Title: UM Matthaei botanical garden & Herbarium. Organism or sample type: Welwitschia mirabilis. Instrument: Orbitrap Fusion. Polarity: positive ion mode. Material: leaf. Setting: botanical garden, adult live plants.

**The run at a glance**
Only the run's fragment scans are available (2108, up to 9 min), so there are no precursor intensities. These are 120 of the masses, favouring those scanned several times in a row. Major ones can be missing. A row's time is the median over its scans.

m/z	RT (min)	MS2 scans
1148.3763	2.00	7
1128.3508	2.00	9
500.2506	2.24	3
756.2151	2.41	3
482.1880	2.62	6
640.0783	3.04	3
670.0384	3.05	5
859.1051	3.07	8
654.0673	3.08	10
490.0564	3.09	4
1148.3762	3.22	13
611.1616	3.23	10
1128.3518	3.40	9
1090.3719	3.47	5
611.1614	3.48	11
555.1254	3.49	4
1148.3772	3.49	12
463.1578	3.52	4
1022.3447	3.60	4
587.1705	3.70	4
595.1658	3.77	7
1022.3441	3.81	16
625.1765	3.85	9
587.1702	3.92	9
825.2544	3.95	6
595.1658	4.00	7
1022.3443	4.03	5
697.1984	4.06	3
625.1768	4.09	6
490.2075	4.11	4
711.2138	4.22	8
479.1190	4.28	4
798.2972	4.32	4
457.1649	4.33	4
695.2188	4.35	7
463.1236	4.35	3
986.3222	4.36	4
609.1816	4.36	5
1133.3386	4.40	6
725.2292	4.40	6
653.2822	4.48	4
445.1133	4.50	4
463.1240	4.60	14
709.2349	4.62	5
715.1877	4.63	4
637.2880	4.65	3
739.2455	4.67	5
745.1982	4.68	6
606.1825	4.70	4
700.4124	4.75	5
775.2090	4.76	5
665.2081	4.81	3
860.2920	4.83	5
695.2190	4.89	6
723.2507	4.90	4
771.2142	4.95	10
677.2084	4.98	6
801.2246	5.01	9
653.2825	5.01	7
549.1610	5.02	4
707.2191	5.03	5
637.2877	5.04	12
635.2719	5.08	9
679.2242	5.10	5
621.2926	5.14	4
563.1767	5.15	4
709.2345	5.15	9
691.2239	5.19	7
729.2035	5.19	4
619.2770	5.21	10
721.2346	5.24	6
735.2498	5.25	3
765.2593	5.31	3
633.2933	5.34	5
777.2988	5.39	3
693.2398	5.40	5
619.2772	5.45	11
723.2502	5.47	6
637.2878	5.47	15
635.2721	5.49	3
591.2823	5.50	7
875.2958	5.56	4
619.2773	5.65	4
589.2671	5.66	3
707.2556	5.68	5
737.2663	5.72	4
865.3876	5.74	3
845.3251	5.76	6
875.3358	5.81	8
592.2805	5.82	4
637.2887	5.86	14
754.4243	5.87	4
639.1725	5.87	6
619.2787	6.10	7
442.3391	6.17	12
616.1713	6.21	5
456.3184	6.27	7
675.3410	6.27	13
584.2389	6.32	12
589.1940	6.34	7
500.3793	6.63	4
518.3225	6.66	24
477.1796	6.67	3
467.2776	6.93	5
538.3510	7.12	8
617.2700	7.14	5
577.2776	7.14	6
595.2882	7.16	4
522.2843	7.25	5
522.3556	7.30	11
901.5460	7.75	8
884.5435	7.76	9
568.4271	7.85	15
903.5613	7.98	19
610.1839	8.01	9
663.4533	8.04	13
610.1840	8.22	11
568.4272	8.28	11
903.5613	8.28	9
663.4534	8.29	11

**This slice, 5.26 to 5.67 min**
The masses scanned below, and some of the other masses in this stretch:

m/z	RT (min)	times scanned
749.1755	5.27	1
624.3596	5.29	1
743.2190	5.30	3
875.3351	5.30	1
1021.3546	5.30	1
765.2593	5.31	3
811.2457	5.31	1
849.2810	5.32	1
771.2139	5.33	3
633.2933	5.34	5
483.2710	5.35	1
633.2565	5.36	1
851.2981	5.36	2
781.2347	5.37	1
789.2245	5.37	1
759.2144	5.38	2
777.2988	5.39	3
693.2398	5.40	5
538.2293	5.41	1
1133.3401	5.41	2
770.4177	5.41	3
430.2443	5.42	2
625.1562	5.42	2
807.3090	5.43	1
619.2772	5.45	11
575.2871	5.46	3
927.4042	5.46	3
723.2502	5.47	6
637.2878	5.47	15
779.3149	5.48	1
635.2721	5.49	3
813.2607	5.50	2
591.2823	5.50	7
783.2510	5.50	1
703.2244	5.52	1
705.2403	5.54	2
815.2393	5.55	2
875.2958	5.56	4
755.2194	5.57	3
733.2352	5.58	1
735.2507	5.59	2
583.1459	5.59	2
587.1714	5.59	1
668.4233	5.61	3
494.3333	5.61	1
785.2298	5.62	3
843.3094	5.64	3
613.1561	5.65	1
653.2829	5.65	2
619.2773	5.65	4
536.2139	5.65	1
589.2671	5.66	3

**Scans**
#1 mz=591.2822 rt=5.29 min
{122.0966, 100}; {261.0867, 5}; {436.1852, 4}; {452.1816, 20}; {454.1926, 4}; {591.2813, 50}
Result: Fragments: 452.1816 C24H26N3O6+, 261.0867 C13H13N2O4+, 122.0966 C8H12N+. Ion formula C32H39N4O7+; adduct and structure open. Confidence 0.95.

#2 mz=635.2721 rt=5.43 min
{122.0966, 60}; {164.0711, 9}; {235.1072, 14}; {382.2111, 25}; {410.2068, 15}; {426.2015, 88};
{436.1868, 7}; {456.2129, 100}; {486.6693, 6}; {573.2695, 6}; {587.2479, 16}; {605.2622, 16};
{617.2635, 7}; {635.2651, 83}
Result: Precursor loses CH2O to 605.2622. Low-mass fragments fit 122.0966 C8H12N+. Formula candidates: C33H39N4O9+, score 0.15.

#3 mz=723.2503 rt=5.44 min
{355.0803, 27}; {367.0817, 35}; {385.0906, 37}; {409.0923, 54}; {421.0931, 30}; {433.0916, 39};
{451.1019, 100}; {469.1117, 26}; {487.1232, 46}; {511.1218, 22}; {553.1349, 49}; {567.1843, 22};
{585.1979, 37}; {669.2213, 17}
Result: Tentative composition C34H43O17+. Another ion of the same compound would help confirm this. Confidence 0.83.

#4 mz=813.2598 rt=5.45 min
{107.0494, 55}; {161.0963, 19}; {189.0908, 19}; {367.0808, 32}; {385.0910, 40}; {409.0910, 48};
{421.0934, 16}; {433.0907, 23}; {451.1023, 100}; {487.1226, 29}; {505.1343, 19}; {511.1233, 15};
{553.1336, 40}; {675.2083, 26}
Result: Ion C40H45O18+, likely [M+H]+ of C40H44O18; structure open. This scan alone may not settle the call. Confidence 0.81.

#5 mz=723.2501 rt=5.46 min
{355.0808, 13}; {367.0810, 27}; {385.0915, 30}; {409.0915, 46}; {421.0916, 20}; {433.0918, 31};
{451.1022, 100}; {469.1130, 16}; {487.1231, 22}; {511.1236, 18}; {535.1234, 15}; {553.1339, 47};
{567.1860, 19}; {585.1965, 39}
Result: Tentative composition C34H43O17+. Another ion of the same compound would help confirm this. Much of the strong signal is not assigned to this ion.

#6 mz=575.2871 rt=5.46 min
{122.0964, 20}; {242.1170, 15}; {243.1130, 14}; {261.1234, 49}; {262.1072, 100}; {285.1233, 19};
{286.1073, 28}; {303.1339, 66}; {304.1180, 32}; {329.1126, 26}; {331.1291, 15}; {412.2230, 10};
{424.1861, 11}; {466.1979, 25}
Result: Tentative composition C31H43O10+. This scan alone may not settle the call. Much of the strong signal is not assigned to this ion.

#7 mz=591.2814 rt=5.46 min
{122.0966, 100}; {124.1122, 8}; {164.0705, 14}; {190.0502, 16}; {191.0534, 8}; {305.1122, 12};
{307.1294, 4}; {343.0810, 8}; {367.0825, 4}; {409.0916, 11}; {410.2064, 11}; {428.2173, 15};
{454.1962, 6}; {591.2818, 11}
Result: Ion C32H39N4O7+, likely [M+H]+ of C32H38N4O7; structure open. Confidence 0.91.

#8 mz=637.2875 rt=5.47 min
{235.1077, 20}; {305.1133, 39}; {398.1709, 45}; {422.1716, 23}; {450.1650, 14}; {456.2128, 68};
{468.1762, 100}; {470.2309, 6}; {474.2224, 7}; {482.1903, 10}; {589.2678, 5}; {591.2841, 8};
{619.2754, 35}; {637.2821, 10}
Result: Precursor loses H2O to 619.2754. Ion C33H41N4O9+, likely [M+H]+ of C33H40N4O9; structure open. This scan alone may not settle the call. Confidence 0.80.

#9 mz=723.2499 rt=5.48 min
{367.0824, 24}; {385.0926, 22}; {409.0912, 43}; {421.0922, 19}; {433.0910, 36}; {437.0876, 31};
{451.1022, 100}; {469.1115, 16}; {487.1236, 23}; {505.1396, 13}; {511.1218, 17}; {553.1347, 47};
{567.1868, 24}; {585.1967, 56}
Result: Tentative composition C34H43O17+. Another ion of the same compound would help confirm this.

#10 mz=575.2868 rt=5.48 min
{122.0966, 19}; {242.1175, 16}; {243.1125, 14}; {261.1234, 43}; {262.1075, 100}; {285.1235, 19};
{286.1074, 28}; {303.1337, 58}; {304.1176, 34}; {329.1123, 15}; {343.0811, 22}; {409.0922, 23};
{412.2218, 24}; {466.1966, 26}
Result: Tentative composition C29H44NaO10+. This scan alone may not settle the call.

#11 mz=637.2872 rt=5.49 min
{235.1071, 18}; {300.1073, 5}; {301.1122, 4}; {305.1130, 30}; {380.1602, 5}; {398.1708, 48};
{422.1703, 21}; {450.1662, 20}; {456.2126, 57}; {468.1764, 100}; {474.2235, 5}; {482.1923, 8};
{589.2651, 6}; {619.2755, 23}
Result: Precursor loses H2O to 619.2755. Ion C33H41N4O9+, likely [M+H]+ of C33H40N4O9; structure open. This scan alone may not settle the call. Confidence 0.80.

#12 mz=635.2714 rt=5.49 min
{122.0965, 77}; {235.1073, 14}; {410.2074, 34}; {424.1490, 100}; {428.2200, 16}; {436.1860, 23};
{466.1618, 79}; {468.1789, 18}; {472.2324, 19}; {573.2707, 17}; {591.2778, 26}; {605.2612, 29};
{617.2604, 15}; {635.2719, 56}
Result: Precursor loses H2O to 617.2604, CH2O to 605.2612. Tentative composition C33H39N4O9+. This scan alone may not settle the call. Confidence 0.72.

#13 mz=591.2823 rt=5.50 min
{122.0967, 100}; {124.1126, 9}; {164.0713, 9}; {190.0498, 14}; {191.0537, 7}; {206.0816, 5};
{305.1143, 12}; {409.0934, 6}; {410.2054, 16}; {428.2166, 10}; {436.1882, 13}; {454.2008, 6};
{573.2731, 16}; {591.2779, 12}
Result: Ion C32H39N4O7+, likely [M+H]+ of C32H38N4O7; structure open. Confidence 0.91.

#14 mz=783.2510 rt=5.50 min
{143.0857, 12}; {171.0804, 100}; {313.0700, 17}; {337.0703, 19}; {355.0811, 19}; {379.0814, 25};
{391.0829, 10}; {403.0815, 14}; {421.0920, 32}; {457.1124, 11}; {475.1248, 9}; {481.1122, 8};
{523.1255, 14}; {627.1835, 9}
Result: Low-mass fragments fit 143.0857 C11H11+.

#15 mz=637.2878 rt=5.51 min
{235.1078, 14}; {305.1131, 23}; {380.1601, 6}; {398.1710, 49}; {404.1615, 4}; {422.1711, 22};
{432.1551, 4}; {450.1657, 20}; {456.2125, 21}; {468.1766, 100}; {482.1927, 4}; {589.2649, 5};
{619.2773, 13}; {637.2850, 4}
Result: Precursor loses H2O to 619.2773. Tentative composition C30H46NaO13+. This scan alone may not settle the call. Much of the strong signal is not assigned to this ion.

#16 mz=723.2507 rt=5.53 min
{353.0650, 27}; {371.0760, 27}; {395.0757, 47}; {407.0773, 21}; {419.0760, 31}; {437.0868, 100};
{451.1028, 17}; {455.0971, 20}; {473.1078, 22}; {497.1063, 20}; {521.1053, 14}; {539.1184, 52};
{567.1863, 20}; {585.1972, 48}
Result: Tentative composition C34H43O17+. Another ion of the same compound would help confirm this. Much of the strong signal is not assigned to this ion.

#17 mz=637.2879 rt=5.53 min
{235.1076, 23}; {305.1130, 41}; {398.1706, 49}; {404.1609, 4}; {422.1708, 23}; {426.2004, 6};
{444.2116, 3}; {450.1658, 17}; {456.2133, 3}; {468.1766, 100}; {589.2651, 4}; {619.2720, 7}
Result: Tentative composition C30H46NaO13+. This scan alone may not settle the call. Much of the strong signal is not assigned to this ion.

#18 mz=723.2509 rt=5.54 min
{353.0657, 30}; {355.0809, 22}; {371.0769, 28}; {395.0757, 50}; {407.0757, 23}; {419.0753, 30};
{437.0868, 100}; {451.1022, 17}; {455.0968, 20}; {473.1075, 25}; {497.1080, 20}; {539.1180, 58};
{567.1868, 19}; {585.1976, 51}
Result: Tentative composition C34H43O17+. Another ion of the same compound would help confirm this.

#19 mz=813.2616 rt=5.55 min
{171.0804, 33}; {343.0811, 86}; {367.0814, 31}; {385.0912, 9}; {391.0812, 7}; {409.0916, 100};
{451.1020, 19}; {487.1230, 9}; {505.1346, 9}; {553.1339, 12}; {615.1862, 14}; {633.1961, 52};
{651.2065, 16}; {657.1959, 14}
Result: Precursor loses C6H10O5 to 651.2065, C6H12O6 to 633.1961. Assigned product ions: 633.1961 C34H33O12+, 409.0916 C22H17O8+, 343.0811 C18H15O7+. Tentative composition C40H45O18+. Confidence 0.69.

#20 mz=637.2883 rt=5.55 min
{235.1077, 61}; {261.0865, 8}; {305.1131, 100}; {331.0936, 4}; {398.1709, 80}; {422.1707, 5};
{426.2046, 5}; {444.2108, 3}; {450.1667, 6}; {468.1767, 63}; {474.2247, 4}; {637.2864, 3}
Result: Formula candidates: C33H41N4O9+, score 0.16.

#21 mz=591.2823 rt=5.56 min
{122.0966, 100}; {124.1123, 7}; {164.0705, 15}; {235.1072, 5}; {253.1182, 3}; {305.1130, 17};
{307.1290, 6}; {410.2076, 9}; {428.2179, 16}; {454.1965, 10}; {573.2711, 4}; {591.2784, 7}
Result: Ion C32H39N4O7+, likely [M+H]+ of C32H38N4O7; structure open. Confidence 0.94.

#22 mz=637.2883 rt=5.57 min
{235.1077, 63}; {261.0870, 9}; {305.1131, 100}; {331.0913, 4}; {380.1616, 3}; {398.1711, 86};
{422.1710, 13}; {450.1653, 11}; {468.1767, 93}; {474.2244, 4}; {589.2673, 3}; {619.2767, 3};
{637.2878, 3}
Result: Formula candidates: C33H41N4O9+, score 0.15.

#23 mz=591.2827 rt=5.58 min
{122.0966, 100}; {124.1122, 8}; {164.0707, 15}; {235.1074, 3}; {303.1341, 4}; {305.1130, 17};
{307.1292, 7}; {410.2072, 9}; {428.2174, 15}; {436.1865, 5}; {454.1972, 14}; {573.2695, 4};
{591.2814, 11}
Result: Ion C32H39N4O7+, likely [M+H]+ of C32H38N4O7; structure open. Confidence 0.94.

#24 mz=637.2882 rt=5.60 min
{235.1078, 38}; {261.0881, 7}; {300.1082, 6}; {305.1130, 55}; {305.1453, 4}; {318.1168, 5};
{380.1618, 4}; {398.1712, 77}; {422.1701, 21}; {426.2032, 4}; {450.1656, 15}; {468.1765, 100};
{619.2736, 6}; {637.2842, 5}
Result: Formula candidates: C33H41N4O9+, score 0.16.

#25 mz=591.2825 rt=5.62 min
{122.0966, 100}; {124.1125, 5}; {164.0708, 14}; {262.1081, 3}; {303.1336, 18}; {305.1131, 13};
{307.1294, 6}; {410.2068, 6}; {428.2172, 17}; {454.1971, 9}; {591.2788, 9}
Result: Peaks explained: 428.2172 C23H30N3O5+, 303.1336 C16H19N2O4+, 122.0966 C8H12N+. Ion C32H39N4O7+, likely [M+H]+ of C32H38N4O7; structure open. Confidence 0.92.

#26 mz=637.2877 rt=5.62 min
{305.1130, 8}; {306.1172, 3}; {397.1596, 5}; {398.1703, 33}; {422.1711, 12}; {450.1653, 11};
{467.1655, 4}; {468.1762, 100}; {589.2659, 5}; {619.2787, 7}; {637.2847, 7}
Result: Tentative composition C33H41N4O9+. Another ion of the same compound would help confirm this. Confidence 0.68.

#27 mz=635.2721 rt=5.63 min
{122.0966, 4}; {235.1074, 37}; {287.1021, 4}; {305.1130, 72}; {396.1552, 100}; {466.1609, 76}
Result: Ion formula C30H44NaO13+; adduct and structure open. This scan alone may not settle the call.

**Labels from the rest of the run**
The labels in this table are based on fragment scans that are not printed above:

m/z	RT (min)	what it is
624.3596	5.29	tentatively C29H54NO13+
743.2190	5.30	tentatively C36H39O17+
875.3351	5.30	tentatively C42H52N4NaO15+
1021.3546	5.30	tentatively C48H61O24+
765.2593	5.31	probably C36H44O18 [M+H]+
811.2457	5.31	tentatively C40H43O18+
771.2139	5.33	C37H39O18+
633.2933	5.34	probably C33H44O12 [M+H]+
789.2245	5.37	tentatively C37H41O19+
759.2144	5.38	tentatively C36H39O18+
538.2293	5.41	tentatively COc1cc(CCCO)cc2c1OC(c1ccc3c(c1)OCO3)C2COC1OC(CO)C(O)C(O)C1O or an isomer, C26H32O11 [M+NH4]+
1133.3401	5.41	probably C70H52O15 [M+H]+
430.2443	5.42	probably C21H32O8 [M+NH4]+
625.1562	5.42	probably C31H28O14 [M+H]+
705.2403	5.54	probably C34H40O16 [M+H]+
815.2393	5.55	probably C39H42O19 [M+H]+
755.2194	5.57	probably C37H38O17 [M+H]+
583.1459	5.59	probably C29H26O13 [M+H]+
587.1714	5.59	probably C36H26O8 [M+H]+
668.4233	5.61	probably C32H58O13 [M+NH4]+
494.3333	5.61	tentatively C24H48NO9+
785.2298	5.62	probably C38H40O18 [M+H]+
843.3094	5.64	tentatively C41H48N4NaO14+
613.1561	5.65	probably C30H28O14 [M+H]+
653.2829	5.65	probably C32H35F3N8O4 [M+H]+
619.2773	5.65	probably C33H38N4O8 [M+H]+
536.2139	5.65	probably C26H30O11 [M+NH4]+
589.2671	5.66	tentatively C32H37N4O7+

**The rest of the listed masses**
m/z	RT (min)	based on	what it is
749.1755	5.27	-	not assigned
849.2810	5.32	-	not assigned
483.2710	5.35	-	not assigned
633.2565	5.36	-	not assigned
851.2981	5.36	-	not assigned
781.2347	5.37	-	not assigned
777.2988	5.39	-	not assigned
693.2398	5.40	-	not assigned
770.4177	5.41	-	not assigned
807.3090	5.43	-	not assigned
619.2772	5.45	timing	probably [M+H-H2O]+ of the molecule that gives 637.2878 (C33H40N4O9)
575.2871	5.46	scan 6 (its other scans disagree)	tentatively C31H43O10+ (the spectrum may be mixed)
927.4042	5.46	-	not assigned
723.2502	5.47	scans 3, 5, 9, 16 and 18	tentatively C34H43O17+
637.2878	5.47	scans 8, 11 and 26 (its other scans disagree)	probably C33H40N4O9 [M+H]+
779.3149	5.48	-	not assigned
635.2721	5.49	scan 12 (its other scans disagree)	tentatively C33H39N4O9+
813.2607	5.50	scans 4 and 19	probably C40H44O18 [M+H]+
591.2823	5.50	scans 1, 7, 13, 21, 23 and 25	probably C32H38N4O7 [M+H]+
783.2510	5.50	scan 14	not assigned
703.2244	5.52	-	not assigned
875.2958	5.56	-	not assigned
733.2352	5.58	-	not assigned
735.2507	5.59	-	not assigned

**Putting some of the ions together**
- At 5.47 min, 2 masses probably come from one molecule, C33H40N4O9: 637.2878 [M+H]+ and 619.2772 [M+H-H2O]+.